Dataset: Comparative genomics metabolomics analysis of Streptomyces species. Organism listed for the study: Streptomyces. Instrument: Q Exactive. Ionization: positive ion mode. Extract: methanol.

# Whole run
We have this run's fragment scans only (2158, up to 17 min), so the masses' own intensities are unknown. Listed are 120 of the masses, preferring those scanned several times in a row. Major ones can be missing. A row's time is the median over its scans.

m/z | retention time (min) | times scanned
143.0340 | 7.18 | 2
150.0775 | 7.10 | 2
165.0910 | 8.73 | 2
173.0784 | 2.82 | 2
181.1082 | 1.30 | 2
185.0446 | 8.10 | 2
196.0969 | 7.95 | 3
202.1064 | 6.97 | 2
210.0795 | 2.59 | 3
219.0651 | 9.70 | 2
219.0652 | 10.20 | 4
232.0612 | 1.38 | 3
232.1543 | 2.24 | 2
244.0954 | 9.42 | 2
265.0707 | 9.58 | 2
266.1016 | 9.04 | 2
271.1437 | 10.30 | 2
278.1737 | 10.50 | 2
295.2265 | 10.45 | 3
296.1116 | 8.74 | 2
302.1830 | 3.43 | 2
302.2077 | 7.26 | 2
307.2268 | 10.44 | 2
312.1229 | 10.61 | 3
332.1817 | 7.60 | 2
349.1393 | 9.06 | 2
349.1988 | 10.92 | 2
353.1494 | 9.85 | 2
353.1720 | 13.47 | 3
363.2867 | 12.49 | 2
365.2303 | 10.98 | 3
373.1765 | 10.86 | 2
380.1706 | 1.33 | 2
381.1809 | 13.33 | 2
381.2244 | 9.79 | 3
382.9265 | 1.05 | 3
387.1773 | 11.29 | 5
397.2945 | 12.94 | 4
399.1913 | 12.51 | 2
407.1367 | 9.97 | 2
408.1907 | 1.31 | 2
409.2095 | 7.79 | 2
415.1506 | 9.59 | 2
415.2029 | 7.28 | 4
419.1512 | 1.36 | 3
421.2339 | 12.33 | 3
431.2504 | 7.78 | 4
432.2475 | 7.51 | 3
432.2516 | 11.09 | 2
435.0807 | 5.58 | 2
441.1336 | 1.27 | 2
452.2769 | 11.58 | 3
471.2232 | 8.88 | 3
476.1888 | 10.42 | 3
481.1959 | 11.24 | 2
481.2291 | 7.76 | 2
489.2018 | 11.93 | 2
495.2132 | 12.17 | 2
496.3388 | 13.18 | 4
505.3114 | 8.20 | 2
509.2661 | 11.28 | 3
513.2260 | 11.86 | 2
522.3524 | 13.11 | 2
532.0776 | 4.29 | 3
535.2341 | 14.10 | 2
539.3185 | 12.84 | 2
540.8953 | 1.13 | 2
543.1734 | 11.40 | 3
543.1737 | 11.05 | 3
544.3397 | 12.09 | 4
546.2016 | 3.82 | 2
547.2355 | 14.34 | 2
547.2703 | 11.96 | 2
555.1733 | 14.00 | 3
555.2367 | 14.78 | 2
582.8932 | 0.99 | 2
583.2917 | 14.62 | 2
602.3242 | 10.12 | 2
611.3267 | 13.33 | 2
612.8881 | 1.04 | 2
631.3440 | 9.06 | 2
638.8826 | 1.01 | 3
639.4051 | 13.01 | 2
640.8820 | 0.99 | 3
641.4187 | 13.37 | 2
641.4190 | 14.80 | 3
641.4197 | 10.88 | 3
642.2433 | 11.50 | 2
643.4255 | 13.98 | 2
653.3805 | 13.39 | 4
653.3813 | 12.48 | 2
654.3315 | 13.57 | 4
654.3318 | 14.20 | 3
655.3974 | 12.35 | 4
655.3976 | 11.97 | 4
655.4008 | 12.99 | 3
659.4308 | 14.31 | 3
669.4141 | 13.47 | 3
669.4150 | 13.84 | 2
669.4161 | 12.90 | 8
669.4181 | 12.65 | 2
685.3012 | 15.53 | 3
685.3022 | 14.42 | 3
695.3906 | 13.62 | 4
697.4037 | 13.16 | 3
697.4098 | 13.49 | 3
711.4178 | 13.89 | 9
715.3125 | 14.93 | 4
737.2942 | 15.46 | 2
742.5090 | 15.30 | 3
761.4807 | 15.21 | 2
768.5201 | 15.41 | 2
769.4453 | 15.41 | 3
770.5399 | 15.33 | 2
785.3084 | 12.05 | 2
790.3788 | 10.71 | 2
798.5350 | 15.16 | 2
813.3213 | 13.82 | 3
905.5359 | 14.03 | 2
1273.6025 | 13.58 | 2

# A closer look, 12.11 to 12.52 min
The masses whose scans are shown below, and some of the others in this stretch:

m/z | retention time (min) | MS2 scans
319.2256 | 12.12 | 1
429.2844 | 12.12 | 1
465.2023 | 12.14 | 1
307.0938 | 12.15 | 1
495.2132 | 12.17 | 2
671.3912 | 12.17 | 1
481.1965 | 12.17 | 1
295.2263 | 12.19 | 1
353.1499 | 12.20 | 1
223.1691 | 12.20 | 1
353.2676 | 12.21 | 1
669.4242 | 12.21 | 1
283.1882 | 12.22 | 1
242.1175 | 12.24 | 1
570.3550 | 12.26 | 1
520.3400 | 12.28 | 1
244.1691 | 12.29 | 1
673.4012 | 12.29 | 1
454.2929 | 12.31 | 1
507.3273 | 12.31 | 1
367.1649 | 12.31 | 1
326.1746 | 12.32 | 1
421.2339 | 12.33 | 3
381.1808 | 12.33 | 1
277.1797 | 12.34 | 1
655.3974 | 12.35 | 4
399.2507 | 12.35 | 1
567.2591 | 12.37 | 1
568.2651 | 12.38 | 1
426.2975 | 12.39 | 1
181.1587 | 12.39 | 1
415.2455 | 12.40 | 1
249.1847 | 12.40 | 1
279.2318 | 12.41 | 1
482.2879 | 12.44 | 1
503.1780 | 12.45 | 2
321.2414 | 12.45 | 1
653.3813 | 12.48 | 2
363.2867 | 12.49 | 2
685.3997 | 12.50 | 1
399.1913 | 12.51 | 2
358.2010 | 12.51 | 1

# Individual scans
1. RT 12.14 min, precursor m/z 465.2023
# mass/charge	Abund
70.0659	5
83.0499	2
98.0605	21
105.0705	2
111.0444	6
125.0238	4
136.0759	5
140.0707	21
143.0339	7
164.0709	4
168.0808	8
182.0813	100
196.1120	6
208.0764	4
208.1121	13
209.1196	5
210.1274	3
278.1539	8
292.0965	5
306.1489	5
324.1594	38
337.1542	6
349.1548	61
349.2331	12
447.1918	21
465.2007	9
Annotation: Best ion formula, uncertain: C26H29N2O6+. (p = 0.77)

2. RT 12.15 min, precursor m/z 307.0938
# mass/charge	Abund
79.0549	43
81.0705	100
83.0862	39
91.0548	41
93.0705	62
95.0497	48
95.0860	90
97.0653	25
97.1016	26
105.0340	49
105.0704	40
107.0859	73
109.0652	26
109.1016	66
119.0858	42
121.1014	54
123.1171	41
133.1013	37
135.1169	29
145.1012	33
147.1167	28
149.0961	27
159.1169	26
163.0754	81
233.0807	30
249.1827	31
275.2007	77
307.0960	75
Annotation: Peaks explained: 163.0754 C10H11O2+, 107.0859 C8H11+, 95.0860 C7H11+, 81.0705 C6H9+. Best ion formula, uncertain: C17H16NaO4+. (p = 0.88).
Candidates for C17H16O4 [M+Na]+, with the chance of each:
  9% CC(COC(=O)c1ccccc1)OC(=O)c1ccccc1
  6% (7-methyl-3,4-dihydro-2H-1,5-benzodioxepin-3-yl) benzoate, Cc1ccc2c(c1)OCC(OC(=O)c1ccccc1)CO2
  85% none of these

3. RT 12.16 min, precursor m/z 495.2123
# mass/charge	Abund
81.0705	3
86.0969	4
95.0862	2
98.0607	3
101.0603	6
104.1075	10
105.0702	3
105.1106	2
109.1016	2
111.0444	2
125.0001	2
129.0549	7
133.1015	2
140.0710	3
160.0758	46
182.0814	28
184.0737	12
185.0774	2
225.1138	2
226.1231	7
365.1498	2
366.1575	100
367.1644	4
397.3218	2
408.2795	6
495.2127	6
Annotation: Low-mass fragments fit 160.0758 C10H10NO+, 129.0549 C6H9O3+, 104.1075 C5H14NO+, 101.0603 C5H9O2+. Formula candidates: C27H31N2O7+ 0.74. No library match.

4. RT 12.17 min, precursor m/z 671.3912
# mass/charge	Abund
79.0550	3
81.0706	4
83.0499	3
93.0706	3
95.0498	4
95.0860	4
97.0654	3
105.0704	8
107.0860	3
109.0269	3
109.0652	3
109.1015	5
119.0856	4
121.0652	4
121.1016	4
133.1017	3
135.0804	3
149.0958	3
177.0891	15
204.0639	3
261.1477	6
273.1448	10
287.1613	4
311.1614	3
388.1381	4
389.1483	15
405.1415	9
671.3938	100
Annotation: Best ion formula, uncertain: C35H60O10P+. Another ion of the same compound would help confirm this.

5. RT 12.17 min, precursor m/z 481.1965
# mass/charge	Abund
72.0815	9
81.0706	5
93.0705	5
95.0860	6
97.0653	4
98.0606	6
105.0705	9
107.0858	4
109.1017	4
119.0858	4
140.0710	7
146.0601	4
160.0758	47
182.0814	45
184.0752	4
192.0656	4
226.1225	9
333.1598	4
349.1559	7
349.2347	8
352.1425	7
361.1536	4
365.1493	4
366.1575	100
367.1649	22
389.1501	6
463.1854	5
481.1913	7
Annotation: Fragment formulas: 182.0814 C9H12NO3+, 160.0758 C10H10NO+, 72.0815 C4H10N+. Best ion formula, uncertain: C26H29N2O7+. (p = 0.70)

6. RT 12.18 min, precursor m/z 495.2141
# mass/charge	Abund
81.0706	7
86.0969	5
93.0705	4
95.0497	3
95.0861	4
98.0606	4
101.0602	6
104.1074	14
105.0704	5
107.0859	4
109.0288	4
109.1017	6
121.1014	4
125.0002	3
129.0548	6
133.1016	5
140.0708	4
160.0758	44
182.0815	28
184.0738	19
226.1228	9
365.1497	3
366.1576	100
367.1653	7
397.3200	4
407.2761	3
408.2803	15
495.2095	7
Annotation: Low-mass fragments fit 160.0758 C10H10NO+, 129.0548 C6H9O3+, 109.1017 C8H13+, 104.1074 C5H14NO+, 81.0706 C6H9+. No confident formula. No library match.

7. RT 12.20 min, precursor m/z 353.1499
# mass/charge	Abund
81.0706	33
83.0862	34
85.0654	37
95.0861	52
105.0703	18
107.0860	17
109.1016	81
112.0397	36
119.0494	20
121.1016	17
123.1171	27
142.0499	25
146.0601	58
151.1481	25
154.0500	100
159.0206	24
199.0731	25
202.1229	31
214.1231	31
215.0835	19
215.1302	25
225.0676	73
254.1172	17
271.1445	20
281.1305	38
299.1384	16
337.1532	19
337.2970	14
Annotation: Low-mass fragments fit 154.0500 C7H8NO3+, 146.0601 C9H8NO+, 109.1016 C8H13+, 95.0861 C7H11+, 85.0654 C5H9O+. No confident formula. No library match.

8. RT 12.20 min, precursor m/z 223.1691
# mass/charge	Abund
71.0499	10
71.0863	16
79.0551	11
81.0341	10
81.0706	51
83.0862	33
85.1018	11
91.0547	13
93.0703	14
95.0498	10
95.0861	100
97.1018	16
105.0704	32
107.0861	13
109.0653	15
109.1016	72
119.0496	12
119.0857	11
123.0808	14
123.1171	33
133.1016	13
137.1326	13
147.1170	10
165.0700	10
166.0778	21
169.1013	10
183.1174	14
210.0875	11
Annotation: Ion C14H23O2+, likely [M+H]+ of C14H22O2; structure open. (p = 0.80).
Candidates for C14H22O2 [M+H]+, with the chance of each:
  17% 2,5-Di-tert-butylhydroquinone, CC(C)(C)c1cc(O)c(C(C)(C)C)cc1O
  6% 2,6-Di-tert-butylhydroquinone, CC(C)(C)c1cc(O)cc(C(C)(C)C)c1O
  77% none of these

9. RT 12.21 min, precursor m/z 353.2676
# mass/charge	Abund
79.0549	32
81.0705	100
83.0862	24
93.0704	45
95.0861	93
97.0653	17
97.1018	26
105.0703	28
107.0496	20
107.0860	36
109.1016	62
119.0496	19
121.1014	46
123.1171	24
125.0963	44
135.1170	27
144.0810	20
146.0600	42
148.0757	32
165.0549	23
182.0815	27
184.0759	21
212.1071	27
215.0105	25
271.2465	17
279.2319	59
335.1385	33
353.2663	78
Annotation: Peaks explained: 279.2319 C18H31O2+, 109.1016 C8H13+, 95.0861 C7H11+, 81.0705 C6H9+. Composition C21H37O4+; not identified further. (p = 1.00)

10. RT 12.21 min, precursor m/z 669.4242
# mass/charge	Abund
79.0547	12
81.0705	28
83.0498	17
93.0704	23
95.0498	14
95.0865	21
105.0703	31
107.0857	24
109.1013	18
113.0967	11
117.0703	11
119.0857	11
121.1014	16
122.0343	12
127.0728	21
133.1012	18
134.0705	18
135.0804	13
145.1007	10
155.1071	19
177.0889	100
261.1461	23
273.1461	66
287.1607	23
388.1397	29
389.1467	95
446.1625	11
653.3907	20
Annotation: Low-mass fragments fit 155.1071 C9H15O2+, 107.0857 C8H11+, 105.0703 C8H9+, 93.0704 C7H9+, 81.0705 C6H9+. No confident formula. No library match.

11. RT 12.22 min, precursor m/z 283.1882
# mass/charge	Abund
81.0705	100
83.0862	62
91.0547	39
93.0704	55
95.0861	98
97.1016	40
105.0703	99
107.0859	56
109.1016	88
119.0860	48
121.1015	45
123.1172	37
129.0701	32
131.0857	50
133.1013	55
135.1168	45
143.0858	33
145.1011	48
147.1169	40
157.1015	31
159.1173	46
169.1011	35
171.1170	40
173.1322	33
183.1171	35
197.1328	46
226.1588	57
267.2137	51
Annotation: Low-mass fragments fit 97.1016 C7H13+, 83.0862 C6H11+, 81.0705 C6H9+. No confident formula. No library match.

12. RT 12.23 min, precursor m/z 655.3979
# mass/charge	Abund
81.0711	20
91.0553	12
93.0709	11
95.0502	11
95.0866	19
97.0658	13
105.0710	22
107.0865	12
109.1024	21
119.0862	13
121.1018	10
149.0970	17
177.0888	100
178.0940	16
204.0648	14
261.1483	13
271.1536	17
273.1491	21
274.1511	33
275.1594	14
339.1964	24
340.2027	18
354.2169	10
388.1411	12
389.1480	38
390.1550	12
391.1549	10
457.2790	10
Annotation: Ion C40H56NaO6+, likely [M+Na]+ of C40H56O6; structure open. (p = 0.86) Class: Prenol lipids. A better scan would help confirm this.

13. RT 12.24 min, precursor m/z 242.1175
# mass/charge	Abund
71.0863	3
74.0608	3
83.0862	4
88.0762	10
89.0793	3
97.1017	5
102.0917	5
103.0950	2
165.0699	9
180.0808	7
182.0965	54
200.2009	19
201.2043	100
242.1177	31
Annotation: Losses from the precursor: C2H4O2 to 182.0965. Best ion formula, uncertain: C15H16NO2+. Some main peaks are unassigned, so the spectrum may be mixed.

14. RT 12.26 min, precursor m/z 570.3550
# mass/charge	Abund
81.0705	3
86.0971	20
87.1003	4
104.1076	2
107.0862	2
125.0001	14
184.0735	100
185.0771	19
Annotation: Assigned product ions: 184.0735 C5H15NO4P+, 125.0001 C2H6O4P+, 86.0971 C5H12N+. Level 3: LPC 22:5 | C30H52NO7P | [M+H]+.

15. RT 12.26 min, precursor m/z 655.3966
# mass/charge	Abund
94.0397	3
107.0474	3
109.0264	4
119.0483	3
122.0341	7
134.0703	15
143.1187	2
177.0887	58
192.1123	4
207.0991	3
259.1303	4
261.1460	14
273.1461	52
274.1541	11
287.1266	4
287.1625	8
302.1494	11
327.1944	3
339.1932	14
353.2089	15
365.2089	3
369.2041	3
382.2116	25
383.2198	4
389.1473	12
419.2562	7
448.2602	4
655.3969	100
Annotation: Assigned product ions: 353.2089 C21H30NaO3+, 273.1461 C15H22NaO3+, 177.0887 C9H14NaO2+. Ion C40H56NaO6+, likely [M+Na]+ of C40H56O6; structure open. (p = 0.89) Class: Prenol lipids.

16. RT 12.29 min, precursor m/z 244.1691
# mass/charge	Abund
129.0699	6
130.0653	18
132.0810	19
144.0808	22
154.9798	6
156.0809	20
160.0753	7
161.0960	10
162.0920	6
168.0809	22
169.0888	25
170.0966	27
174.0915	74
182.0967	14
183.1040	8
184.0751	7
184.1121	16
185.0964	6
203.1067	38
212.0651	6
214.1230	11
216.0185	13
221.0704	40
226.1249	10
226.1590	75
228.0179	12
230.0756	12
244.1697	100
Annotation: Losses from the precursor: H2O to 226.1590. Ion C16H22NO+, likely [M+H]+ of C16H21NO; structure open. (p = 0.81)

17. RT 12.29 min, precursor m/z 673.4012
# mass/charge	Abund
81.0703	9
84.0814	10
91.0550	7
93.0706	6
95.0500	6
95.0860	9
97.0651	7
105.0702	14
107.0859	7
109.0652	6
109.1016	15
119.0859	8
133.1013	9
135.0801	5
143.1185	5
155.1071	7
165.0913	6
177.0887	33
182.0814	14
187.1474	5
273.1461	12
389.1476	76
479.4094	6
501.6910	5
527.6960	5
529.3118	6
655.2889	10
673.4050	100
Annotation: Low-mass fragments fit 133.1013 C10H13+, 109.1016 C8H13+, 105.0702 C8H9+, 84.0814 C5H10N+, 81.0703 C6H9+. No confident formula. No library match.

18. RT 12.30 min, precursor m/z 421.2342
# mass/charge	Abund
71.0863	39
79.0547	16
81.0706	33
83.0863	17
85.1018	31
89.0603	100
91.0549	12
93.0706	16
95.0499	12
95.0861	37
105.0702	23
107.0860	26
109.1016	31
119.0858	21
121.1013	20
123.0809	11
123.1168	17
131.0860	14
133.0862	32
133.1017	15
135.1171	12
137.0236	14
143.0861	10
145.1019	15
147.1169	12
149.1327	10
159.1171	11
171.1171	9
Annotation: Low-mass fragments fit 133.0862 C6H13O3+, 109.1016 C8H13+, 95.0861 C7H11+, 89.0603 C4H9O2+, 81.0706 C6H9+. Possible markers: 133.0862 (polyethylene glycol unit), 89.0603 (polyethylene glycol unit). No confident formula. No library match.

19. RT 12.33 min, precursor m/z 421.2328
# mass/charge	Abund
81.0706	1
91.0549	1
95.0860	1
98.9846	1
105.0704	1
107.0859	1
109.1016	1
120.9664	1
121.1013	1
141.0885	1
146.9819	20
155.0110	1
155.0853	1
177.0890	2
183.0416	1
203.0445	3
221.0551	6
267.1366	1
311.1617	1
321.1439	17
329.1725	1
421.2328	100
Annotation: Ion C18H39NaO7P+, likely [M+Na]+ of C18H39O7P; structure open. (p = 0.98). Class: Organic phosphoric acids and derivatives.
Candidates for C18H39O7P [M+Na]+, with the chance of each:
  17% Tri(butoxyethyl)phosphate, CCCCOCCOP(=O)(OCCOCCCC)OCCOCCCC
  83% none of these

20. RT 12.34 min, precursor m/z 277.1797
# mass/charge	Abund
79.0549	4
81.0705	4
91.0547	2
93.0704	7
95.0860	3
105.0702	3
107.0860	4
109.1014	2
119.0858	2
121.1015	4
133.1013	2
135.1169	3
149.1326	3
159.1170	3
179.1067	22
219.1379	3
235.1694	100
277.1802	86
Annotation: Composition C17H25O3+; not identified further. (p = 1.00)

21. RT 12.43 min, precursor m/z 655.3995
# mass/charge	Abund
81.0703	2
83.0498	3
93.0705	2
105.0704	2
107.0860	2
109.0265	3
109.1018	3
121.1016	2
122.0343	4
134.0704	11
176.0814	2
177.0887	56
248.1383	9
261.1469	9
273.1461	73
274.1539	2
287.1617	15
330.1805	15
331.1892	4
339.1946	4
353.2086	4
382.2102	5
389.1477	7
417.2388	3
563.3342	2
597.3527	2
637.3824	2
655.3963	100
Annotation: Ion C40H56NaO6+, likely [M+Na]+ of C40H56O6; structure open. (p = 0.92) Class: Prenol lipids.

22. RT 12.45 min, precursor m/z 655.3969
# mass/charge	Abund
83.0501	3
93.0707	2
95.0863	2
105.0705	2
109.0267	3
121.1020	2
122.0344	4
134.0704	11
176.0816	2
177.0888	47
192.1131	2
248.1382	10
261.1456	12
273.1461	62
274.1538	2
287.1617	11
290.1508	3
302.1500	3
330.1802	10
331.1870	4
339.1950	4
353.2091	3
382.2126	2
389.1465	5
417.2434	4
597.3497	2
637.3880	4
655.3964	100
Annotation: Ion C40H56NaO6+, likely [M+Na]+ of C40H56O6; structure open. (p = 0.91) Class: Prenol lipids.

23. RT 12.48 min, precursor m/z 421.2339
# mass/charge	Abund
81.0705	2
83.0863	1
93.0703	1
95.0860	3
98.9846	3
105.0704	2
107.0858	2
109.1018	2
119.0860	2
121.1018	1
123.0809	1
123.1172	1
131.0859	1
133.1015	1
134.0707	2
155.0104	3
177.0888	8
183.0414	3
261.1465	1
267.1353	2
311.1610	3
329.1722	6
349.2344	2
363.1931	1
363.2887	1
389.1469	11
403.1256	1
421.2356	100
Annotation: Low-mass fragments fit 109.1018 C8H13+, 107.0858 C8H11+, 105.0704 C8H9+, 95.0860 C7H11+, 81.0705 C6H9+. No confident formula. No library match.

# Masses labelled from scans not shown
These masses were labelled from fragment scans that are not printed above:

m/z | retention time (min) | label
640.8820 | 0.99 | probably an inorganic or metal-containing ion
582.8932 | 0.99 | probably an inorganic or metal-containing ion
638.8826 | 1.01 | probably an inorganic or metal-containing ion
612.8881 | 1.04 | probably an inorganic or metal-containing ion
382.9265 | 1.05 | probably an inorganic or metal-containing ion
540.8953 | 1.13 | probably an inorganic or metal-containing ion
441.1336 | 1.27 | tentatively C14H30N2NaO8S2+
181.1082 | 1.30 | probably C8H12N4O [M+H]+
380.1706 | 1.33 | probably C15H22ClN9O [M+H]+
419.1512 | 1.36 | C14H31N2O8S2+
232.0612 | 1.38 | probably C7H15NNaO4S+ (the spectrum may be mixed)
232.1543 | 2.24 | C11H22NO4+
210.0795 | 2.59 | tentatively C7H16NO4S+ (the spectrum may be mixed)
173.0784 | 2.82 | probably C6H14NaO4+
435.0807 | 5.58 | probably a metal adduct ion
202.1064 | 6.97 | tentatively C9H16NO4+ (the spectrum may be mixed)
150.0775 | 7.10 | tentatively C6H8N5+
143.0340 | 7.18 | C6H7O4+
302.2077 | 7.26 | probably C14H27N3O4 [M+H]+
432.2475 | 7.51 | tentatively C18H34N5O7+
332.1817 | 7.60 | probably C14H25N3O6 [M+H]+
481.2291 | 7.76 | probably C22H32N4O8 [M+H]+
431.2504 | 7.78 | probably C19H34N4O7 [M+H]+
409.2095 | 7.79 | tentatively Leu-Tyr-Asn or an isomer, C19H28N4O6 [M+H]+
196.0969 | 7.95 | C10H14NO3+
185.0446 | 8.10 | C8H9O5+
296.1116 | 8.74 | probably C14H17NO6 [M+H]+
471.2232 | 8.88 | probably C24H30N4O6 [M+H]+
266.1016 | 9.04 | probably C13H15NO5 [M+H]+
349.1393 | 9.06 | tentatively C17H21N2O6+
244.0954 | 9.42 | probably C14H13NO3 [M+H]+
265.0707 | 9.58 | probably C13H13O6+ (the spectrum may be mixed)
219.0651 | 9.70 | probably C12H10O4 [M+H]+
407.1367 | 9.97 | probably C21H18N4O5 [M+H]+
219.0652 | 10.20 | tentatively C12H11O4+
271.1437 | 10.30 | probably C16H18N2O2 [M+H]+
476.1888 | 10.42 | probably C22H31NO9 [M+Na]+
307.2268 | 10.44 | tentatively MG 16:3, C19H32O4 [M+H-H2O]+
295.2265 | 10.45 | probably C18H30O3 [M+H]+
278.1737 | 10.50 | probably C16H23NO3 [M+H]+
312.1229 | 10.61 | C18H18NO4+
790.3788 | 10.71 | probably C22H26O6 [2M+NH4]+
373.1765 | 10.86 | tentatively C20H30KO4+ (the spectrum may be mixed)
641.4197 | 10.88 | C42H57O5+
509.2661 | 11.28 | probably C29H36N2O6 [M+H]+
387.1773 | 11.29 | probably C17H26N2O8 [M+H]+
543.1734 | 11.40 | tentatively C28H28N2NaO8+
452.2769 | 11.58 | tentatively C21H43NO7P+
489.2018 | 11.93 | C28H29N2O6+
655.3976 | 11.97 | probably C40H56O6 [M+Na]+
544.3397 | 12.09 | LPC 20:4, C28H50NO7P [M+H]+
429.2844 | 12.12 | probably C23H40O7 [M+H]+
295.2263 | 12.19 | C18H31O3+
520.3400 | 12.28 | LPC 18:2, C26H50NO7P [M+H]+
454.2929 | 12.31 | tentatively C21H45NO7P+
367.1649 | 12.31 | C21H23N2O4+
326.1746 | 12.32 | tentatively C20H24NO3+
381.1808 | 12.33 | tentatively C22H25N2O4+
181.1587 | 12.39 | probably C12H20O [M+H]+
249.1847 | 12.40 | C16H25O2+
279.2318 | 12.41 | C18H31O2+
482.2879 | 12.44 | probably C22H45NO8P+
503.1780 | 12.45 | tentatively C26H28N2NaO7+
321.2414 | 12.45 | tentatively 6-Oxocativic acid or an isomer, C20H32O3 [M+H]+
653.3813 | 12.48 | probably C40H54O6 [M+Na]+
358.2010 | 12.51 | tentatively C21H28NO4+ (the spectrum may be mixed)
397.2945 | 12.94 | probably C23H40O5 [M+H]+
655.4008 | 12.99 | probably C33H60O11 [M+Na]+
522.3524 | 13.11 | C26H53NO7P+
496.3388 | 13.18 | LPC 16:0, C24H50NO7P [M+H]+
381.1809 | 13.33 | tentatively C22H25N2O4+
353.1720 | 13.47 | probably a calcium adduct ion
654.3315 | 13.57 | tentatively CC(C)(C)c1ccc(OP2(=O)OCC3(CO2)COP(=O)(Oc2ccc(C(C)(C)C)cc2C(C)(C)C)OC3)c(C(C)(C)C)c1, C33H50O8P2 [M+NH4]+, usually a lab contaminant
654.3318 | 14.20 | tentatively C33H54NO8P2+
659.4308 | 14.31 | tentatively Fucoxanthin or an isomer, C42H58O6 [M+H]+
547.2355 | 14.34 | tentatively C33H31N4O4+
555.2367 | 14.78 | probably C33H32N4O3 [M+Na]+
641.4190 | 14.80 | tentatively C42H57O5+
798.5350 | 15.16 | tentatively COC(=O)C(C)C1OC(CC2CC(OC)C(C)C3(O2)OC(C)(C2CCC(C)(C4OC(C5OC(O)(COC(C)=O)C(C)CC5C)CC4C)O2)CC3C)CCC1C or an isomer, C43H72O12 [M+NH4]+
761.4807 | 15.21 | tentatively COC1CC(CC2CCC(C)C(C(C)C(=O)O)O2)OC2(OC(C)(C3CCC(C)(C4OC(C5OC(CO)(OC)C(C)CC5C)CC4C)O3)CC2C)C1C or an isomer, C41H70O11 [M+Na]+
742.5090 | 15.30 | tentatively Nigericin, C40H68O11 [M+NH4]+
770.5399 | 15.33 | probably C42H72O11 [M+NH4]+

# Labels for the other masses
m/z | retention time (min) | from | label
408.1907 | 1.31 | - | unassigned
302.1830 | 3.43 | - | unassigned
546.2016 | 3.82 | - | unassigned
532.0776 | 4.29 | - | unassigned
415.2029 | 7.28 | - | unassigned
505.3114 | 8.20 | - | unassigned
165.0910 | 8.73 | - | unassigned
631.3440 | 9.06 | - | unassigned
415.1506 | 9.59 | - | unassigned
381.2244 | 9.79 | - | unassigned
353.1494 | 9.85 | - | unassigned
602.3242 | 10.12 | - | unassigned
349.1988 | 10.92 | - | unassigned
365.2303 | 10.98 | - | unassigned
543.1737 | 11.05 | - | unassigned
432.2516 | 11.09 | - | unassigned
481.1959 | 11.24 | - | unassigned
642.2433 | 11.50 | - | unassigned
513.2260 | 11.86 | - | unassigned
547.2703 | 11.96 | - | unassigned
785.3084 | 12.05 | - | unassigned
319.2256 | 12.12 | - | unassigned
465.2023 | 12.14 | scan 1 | tentatively C26H29N2O6+
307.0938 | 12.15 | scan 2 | tentatively C17H16NaO4+
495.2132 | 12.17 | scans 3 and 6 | unassigned
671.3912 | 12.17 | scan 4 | tentatively C35H60O10P+
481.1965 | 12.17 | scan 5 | tentatively C26H29N2O7+
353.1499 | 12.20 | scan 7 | unassigned
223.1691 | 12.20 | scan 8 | probably C14H22O2 [M+H]+
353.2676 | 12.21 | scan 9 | C21H37O4+
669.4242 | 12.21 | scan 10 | unassigned
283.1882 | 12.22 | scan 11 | unassigned
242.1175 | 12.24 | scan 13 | tentatively C15H16NO2+ (the spectrum may be mixed)
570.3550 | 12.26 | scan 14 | LPC 22:5, C30H52NO7P [M+H]+
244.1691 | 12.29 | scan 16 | probably C16H21NO [M+H]+
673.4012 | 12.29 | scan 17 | unassigned
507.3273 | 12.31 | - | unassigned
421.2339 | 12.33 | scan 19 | probably C18H39O7P [M+Na]+
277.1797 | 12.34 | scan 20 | C17H25O3+
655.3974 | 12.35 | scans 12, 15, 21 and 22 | probably C40H56O6 [M+Na]+
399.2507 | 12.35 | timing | probably [M+H]+ of the molecule that gives 421.2339 (C18H39O7P)
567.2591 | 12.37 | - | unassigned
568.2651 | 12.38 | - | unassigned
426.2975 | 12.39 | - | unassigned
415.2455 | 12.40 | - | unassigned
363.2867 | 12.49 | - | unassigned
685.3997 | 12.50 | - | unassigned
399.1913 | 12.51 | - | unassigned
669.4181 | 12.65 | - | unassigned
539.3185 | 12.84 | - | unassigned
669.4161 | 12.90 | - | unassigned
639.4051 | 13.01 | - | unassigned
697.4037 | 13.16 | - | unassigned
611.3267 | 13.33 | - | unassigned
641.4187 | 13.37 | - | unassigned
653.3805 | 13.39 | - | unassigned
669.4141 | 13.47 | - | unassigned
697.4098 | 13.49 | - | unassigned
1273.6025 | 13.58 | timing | probably [2M+H]+ of the molecule that gives 654.3315 (C33H50O8P2), usually a lab contaminant
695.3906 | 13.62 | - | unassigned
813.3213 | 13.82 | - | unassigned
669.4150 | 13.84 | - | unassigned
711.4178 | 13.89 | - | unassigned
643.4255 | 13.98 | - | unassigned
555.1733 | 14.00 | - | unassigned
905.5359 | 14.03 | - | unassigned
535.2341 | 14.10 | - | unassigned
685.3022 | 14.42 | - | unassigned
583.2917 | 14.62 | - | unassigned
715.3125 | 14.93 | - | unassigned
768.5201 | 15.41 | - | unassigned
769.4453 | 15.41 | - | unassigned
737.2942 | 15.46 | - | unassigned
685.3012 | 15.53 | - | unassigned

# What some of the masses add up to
- At 12.33 min, 2 masses probably come from one molecule, C18H39O7P: 421.2339 [M+Na]+ and 399.2507 [M+H]+.
- At 13.57 min, 2 masses probably come from one molecule, tentatively CC(C)(C)c1ccc(OP2(=O)OCC3(CO2)COP(=O)(Oc2ccc(C(C)(C)C)cc2C(C)(C)C)OC3)c(C(C)(C)C)c1 (C33H50O8P2), usually a lab contaminant: 654.3315 [M+NH4]+ and 1273.6025 [2M+H]+.